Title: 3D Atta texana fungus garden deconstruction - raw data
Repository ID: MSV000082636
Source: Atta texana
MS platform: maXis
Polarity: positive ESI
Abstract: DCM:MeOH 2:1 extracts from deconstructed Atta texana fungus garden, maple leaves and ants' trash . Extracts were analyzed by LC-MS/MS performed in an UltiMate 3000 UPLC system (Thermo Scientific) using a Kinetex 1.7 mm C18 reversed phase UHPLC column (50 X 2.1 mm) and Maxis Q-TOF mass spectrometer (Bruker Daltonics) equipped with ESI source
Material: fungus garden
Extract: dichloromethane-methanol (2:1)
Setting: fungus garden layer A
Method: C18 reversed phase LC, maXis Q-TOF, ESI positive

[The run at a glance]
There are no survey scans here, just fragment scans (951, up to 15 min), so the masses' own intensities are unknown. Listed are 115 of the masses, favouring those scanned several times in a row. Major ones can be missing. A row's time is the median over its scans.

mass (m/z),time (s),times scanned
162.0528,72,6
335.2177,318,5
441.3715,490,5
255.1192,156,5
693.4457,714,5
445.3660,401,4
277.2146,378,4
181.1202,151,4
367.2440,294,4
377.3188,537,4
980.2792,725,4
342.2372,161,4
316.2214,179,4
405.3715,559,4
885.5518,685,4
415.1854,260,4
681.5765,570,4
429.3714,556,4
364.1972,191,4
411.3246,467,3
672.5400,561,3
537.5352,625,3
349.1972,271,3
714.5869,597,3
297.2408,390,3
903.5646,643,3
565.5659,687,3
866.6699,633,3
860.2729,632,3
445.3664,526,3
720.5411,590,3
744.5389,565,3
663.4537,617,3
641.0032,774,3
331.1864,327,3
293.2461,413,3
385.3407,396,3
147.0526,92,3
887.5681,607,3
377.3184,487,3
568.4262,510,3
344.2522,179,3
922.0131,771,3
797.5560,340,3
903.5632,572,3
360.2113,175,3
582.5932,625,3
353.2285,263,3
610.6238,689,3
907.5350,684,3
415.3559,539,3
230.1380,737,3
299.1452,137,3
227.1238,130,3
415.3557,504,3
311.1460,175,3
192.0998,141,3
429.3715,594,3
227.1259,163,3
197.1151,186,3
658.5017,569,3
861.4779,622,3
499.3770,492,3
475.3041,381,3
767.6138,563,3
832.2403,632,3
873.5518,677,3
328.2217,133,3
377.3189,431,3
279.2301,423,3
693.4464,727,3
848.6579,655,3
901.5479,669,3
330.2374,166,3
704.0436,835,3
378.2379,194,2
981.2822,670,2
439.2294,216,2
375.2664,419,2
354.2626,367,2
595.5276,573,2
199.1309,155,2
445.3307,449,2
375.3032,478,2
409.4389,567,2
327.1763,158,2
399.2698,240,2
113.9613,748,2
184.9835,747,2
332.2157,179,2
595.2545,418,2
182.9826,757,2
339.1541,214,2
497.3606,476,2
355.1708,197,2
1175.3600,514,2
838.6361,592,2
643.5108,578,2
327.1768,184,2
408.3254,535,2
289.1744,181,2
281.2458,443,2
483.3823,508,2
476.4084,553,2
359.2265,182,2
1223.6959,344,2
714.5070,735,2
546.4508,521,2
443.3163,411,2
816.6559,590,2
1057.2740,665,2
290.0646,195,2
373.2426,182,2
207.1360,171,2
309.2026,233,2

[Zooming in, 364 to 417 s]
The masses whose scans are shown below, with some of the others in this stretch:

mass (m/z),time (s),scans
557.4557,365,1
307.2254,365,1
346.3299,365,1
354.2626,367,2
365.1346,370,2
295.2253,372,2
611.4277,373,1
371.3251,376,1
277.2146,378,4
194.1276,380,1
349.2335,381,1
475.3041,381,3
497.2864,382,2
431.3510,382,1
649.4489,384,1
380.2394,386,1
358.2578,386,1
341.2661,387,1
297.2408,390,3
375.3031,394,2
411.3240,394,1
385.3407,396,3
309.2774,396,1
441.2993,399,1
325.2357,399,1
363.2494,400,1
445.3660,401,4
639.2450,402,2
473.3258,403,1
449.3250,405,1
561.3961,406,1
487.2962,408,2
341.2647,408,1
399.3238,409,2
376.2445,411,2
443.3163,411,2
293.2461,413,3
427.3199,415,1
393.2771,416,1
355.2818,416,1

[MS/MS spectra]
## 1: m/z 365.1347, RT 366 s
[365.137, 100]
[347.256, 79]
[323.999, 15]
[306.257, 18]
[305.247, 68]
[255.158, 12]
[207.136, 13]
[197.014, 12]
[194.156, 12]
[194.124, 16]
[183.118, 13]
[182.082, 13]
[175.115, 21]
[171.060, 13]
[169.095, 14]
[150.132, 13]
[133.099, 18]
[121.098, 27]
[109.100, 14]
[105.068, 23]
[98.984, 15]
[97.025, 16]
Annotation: Ion formula probably C20H22NaO5+. A better scan would help confirm this.

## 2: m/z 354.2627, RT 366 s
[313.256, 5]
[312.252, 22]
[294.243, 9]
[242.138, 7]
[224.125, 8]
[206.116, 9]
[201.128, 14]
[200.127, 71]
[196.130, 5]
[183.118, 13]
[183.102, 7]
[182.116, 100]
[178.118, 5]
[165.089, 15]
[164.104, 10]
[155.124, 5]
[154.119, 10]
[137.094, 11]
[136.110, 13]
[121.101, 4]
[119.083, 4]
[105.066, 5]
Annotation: Composition C20H36NO4+; not identified further. A better scan would help confirm this. Some main peaks are unassigned, so the spectrum may be mixed.

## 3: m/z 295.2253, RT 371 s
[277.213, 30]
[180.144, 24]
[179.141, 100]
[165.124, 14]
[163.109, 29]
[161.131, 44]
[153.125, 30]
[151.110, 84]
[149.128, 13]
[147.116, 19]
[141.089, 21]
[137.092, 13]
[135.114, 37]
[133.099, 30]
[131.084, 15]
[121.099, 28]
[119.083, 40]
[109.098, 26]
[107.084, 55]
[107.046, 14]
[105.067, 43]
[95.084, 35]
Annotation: Ion formula probably C18H31O3+. A better scan would help confirm this. Some main peaks are unassigned, so the spectrum may be mixed.

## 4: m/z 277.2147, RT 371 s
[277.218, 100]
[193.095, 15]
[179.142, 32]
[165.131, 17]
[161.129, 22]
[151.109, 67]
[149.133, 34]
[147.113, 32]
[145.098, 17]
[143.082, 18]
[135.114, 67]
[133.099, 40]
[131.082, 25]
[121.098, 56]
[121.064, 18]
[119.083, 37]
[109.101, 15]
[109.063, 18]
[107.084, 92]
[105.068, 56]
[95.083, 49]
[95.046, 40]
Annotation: Low-mass fragments fit 149.133 C11H17+, 109.101 C8H13+. No formula scored well. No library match.

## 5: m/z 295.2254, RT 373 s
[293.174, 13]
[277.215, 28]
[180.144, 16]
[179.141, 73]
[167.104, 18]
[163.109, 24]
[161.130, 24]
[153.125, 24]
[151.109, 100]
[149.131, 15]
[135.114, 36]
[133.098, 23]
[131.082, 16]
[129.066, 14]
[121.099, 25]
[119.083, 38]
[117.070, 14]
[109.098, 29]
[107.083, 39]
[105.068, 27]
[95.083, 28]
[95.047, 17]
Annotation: Ion formula probably C18H31O3+. A better scan would help confirm this. Some main peaks are unassigned, so the spectrum may be mixed.

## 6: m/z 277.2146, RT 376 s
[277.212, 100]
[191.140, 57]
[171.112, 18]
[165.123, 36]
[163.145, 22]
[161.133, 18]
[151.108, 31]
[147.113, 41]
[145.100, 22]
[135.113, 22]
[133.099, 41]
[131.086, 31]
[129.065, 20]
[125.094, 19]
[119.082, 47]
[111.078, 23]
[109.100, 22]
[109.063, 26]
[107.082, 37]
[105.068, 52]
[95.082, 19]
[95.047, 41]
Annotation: Low-mass fragments fit 161.133 C12H17+. No formula scored well. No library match.

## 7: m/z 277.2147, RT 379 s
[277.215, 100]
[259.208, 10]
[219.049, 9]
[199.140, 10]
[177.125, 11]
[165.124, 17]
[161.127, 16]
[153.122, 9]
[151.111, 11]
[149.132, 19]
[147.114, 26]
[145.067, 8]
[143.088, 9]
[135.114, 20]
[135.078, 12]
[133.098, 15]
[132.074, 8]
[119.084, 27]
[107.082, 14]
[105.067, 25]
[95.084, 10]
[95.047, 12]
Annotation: Composition C18H29O2+; not identified further. A better scan would help confirm this. Some main peaks are unassigned, so the spectrum may be mixed.

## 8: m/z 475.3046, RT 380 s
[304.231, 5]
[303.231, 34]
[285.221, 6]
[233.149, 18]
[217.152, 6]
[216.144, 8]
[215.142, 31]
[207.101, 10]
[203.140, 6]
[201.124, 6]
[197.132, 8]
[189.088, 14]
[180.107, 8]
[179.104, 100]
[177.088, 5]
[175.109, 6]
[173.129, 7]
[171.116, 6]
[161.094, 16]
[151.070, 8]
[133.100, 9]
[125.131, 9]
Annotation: Composition C28H43O6+; not identified further. A better scan would help confirm this. Some main peaks are unassigned, so the spectrum may be mixed.

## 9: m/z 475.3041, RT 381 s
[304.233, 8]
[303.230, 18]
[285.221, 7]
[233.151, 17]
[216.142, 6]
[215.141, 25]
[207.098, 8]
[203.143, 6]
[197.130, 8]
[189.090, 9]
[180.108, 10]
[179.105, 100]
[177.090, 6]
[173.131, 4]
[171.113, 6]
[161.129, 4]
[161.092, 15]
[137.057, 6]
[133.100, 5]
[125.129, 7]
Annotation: Composition C28H43O6+; not identified further. A better scan would help confirm this. Some main peaks are unassigned, so the spectrum may be mixed.

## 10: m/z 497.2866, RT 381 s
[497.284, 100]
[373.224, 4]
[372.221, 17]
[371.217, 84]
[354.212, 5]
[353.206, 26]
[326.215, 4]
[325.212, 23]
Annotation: Ion formula probably C28H42NaO6+. A better scan would help confirm this. (p = 0.84).
Possible structures for C28H42O6 [M+Na]+ (probability):
Ambruticin, CCC1OC(C(C)=CC(C)C=CC2C(C)C2C=CC2OC(CC(=O)O)CC(O)C2O)CC=C1C: 0.24
not listed: 0.76
Fragment ions:
497.284 precursor
371.217 C21H32NaO4+
325.212 C20H30NaO2+

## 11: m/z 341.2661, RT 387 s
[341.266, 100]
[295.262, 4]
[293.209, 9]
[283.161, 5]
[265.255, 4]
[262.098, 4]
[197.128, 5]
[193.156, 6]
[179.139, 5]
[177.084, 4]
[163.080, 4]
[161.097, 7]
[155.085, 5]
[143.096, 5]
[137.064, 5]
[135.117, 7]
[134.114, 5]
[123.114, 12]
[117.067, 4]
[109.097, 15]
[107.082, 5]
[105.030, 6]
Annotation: Precursor loses CH2O2 to 295.262. Low-mass fragments fit 135.117 C10H15+. No formula scored well. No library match.

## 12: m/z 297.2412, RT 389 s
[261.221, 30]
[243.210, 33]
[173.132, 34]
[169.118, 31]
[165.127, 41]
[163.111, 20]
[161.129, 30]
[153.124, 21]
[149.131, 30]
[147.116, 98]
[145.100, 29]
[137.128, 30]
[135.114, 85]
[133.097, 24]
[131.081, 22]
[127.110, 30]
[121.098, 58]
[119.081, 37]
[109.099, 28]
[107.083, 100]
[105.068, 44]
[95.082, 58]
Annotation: Composition C18H33O3+; not identified further. A better scan would help confirm this. Some main peaks are unassigned, so the spectrum may be mixed.

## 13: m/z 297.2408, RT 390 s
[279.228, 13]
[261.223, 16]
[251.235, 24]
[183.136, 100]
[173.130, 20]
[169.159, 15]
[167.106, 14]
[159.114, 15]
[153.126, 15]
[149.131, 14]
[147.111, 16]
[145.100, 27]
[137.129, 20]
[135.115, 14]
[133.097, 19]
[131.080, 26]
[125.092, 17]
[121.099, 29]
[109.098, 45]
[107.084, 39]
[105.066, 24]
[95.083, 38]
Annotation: Ion formula probably C18H33O3+. Some main peaks are unassigned, so the spectrum may be mixed.

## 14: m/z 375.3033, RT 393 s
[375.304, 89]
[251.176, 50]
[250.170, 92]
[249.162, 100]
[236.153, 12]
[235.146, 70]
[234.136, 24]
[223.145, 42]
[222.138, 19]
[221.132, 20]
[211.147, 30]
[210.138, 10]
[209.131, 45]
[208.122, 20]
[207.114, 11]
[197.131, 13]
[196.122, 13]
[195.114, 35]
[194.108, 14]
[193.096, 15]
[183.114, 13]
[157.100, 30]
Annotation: Ion formula probably C28H39+. A better scan would help confirm this.

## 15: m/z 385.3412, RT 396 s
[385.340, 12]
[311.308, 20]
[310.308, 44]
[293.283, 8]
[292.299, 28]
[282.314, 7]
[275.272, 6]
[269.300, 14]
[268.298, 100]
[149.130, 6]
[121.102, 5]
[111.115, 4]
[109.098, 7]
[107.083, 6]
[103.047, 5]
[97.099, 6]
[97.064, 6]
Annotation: Ion formula probably C22H45N2O3+. A better scan would help confirm this. (p = 0.79).
Fragment ions:
385.340 precursor
293.283 C20H37O+ (loss of C2H8N2O2)
292.299 C20H38N+ (loss of C2H7NO3)
275.272 C20H35+
268.298 C18H38N+
121.102 C9H13+
97.064 C6H9O+

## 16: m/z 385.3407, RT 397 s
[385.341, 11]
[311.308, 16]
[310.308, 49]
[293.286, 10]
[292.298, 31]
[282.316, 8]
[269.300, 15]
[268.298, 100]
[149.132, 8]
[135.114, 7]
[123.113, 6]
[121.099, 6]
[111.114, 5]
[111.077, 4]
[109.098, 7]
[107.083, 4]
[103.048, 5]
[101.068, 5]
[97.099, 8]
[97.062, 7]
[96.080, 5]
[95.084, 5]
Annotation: Ion formula probably C22H45N2O3+. A better scan would help confirm this.

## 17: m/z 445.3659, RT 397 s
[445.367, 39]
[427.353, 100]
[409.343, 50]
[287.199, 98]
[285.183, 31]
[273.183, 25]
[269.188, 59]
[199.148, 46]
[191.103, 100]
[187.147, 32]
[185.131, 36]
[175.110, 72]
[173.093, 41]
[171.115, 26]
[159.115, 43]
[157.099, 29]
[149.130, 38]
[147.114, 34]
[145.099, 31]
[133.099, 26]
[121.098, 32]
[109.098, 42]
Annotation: Composition C29H49O3+; not identified further. A better scan would help confirm this. Some main peaks are unassigned, so the spectrum may be mixed.

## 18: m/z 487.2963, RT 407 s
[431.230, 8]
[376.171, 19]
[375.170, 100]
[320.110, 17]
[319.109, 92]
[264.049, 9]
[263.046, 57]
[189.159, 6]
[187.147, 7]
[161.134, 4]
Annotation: C29H44O4P+; most likely C29H43O4P as [M+H]+. No structure assigned. A better scan would help confirm this. (p = 0.77).
Possible structures for C29H43O4P [M+H]+ (probability):
CC(C)(C)c1cc2c(c(C(C)(C)C)c1)OP(=O)(O)Oc1c(cc(C(C)(C)C)cc1C(C)(C)C)C2: 0.16
not listed: 0.84
Fragment ions:
319.109 C17H20O4P+
263.046 C13H12O4P+

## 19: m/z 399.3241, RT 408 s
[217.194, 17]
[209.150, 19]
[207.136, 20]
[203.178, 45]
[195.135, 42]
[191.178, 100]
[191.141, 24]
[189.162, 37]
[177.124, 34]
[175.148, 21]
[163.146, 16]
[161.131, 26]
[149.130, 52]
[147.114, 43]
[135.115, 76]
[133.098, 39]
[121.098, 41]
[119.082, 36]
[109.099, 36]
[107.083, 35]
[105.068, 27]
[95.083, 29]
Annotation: Ion formula probably C27H43O2+. A better scan would help confirm this. Some main peaks are unassigned, so the spectrum may be mixed.

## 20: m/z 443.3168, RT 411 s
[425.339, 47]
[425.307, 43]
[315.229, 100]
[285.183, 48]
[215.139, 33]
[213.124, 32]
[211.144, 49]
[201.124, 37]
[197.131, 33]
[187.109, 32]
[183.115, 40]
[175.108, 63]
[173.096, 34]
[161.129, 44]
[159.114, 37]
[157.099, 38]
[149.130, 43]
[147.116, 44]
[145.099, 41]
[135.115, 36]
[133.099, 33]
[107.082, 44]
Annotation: Ion formula probably C28H43O4+. A better scan would help confirm this. Some main peaks are unassigned, so the spectrum may be mixed.

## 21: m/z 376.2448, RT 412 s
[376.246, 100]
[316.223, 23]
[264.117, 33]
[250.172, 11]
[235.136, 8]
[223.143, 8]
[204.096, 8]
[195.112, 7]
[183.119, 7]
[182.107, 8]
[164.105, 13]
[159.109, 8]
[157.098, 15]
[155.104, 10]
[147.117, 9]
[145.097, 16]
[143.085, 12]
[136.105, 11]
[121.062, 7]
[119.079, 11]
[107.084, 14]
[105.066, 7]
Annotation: Ion formula probably C20H35NNaO4+. A better scan would help confirm this.

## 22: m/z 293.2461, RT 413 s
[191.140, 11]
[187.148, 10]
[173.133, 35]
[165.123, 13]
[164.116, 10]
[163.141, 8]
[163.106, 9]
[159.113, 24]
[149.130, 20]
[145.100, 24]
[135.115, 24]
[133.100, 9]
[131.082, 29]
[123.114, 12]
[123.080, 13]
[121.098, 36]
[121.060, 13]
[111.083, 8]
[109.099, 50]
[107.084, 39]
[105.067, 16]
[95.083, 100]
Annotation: Ion formula probably C19H33O2+. A better scan would help confirm this. Some main peaks are unassigned, so the spectrum may be mixed.

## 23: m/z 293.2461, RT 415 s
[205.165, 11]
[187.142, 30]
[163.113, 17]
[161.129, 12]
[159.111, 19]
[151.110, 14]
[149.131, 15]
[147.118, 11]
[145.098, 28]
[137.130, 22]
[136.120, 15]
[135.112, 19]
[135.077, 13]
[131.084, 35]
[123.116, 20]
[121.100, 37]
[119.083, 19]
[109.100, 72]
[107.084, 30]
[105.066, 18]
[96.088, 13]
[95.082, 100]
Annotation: Composition C19H33O2+; not identified further. A better scan would help confirm this. Some main peaks are unassigned, so the spectrum may be mixed.

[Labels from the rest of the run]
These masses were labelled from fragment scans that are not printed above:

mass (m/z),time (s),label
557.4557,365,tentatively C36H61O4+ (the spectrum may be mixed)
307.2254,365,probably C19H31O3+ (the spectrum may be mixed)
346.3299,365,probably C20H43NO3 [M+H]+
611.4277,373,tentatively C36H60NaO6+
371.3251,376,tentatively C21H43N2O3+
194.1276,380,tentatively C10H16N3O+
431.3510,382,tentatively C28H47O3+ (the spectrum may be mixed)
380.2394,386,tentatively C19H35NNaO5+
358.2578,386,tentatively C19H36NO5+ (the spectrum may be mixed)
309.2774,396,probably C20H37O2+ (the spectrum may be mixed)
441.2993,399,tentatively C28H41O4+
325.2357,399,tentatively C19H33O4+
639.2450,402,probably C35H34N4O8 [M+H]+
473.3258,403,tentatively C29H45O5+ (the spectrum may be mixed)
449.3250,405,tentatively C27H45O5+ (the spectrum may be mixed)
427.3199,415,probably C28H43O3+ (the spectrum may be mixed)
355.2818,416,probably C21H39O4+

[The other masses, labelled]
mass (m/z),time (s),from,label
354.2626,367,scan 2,probably C20H36NO4+ (the spectrum may be mixed)
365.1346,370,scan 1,tentatively C20H22NaO5+
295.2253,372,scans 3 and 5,tentatively C18H31O3+ (the spectrum may be mixed)
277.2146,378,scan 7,probably C18H29O2+ (the spectrum may be mixed)
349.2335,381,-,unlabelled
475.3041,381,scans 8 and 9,probably C28H43O6+ (the spectrum may be mixed)
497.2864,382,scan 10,tentatively C28H42NaO6+
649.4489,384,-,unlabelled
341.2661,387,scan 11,unlabelled
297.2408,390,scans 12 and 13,probably C18H33O3+ (the spectrum may be mixed)
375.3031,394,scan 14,tentatively C28H39+
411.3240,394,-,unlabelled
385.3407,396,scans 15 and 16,tentatively C22H45N2O3+
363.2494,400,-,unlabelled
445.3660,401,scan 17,probably C29H49O3+ (the spectrum may be mixed)
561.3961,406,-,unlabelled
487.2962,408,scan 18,probably C29H43O4P [M+H]+
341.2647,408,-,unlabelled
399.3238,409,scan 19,tentatively C27H43O2+ (the spectrum may be mixed)
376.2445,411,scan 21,tentatively C20H35NNaO4+
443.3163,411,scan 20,tentatively C28H43O4+ (the spectrum may be mixed)
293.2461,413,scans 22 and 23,tentatively C19H33O2+ (the spectrum may be mixed)
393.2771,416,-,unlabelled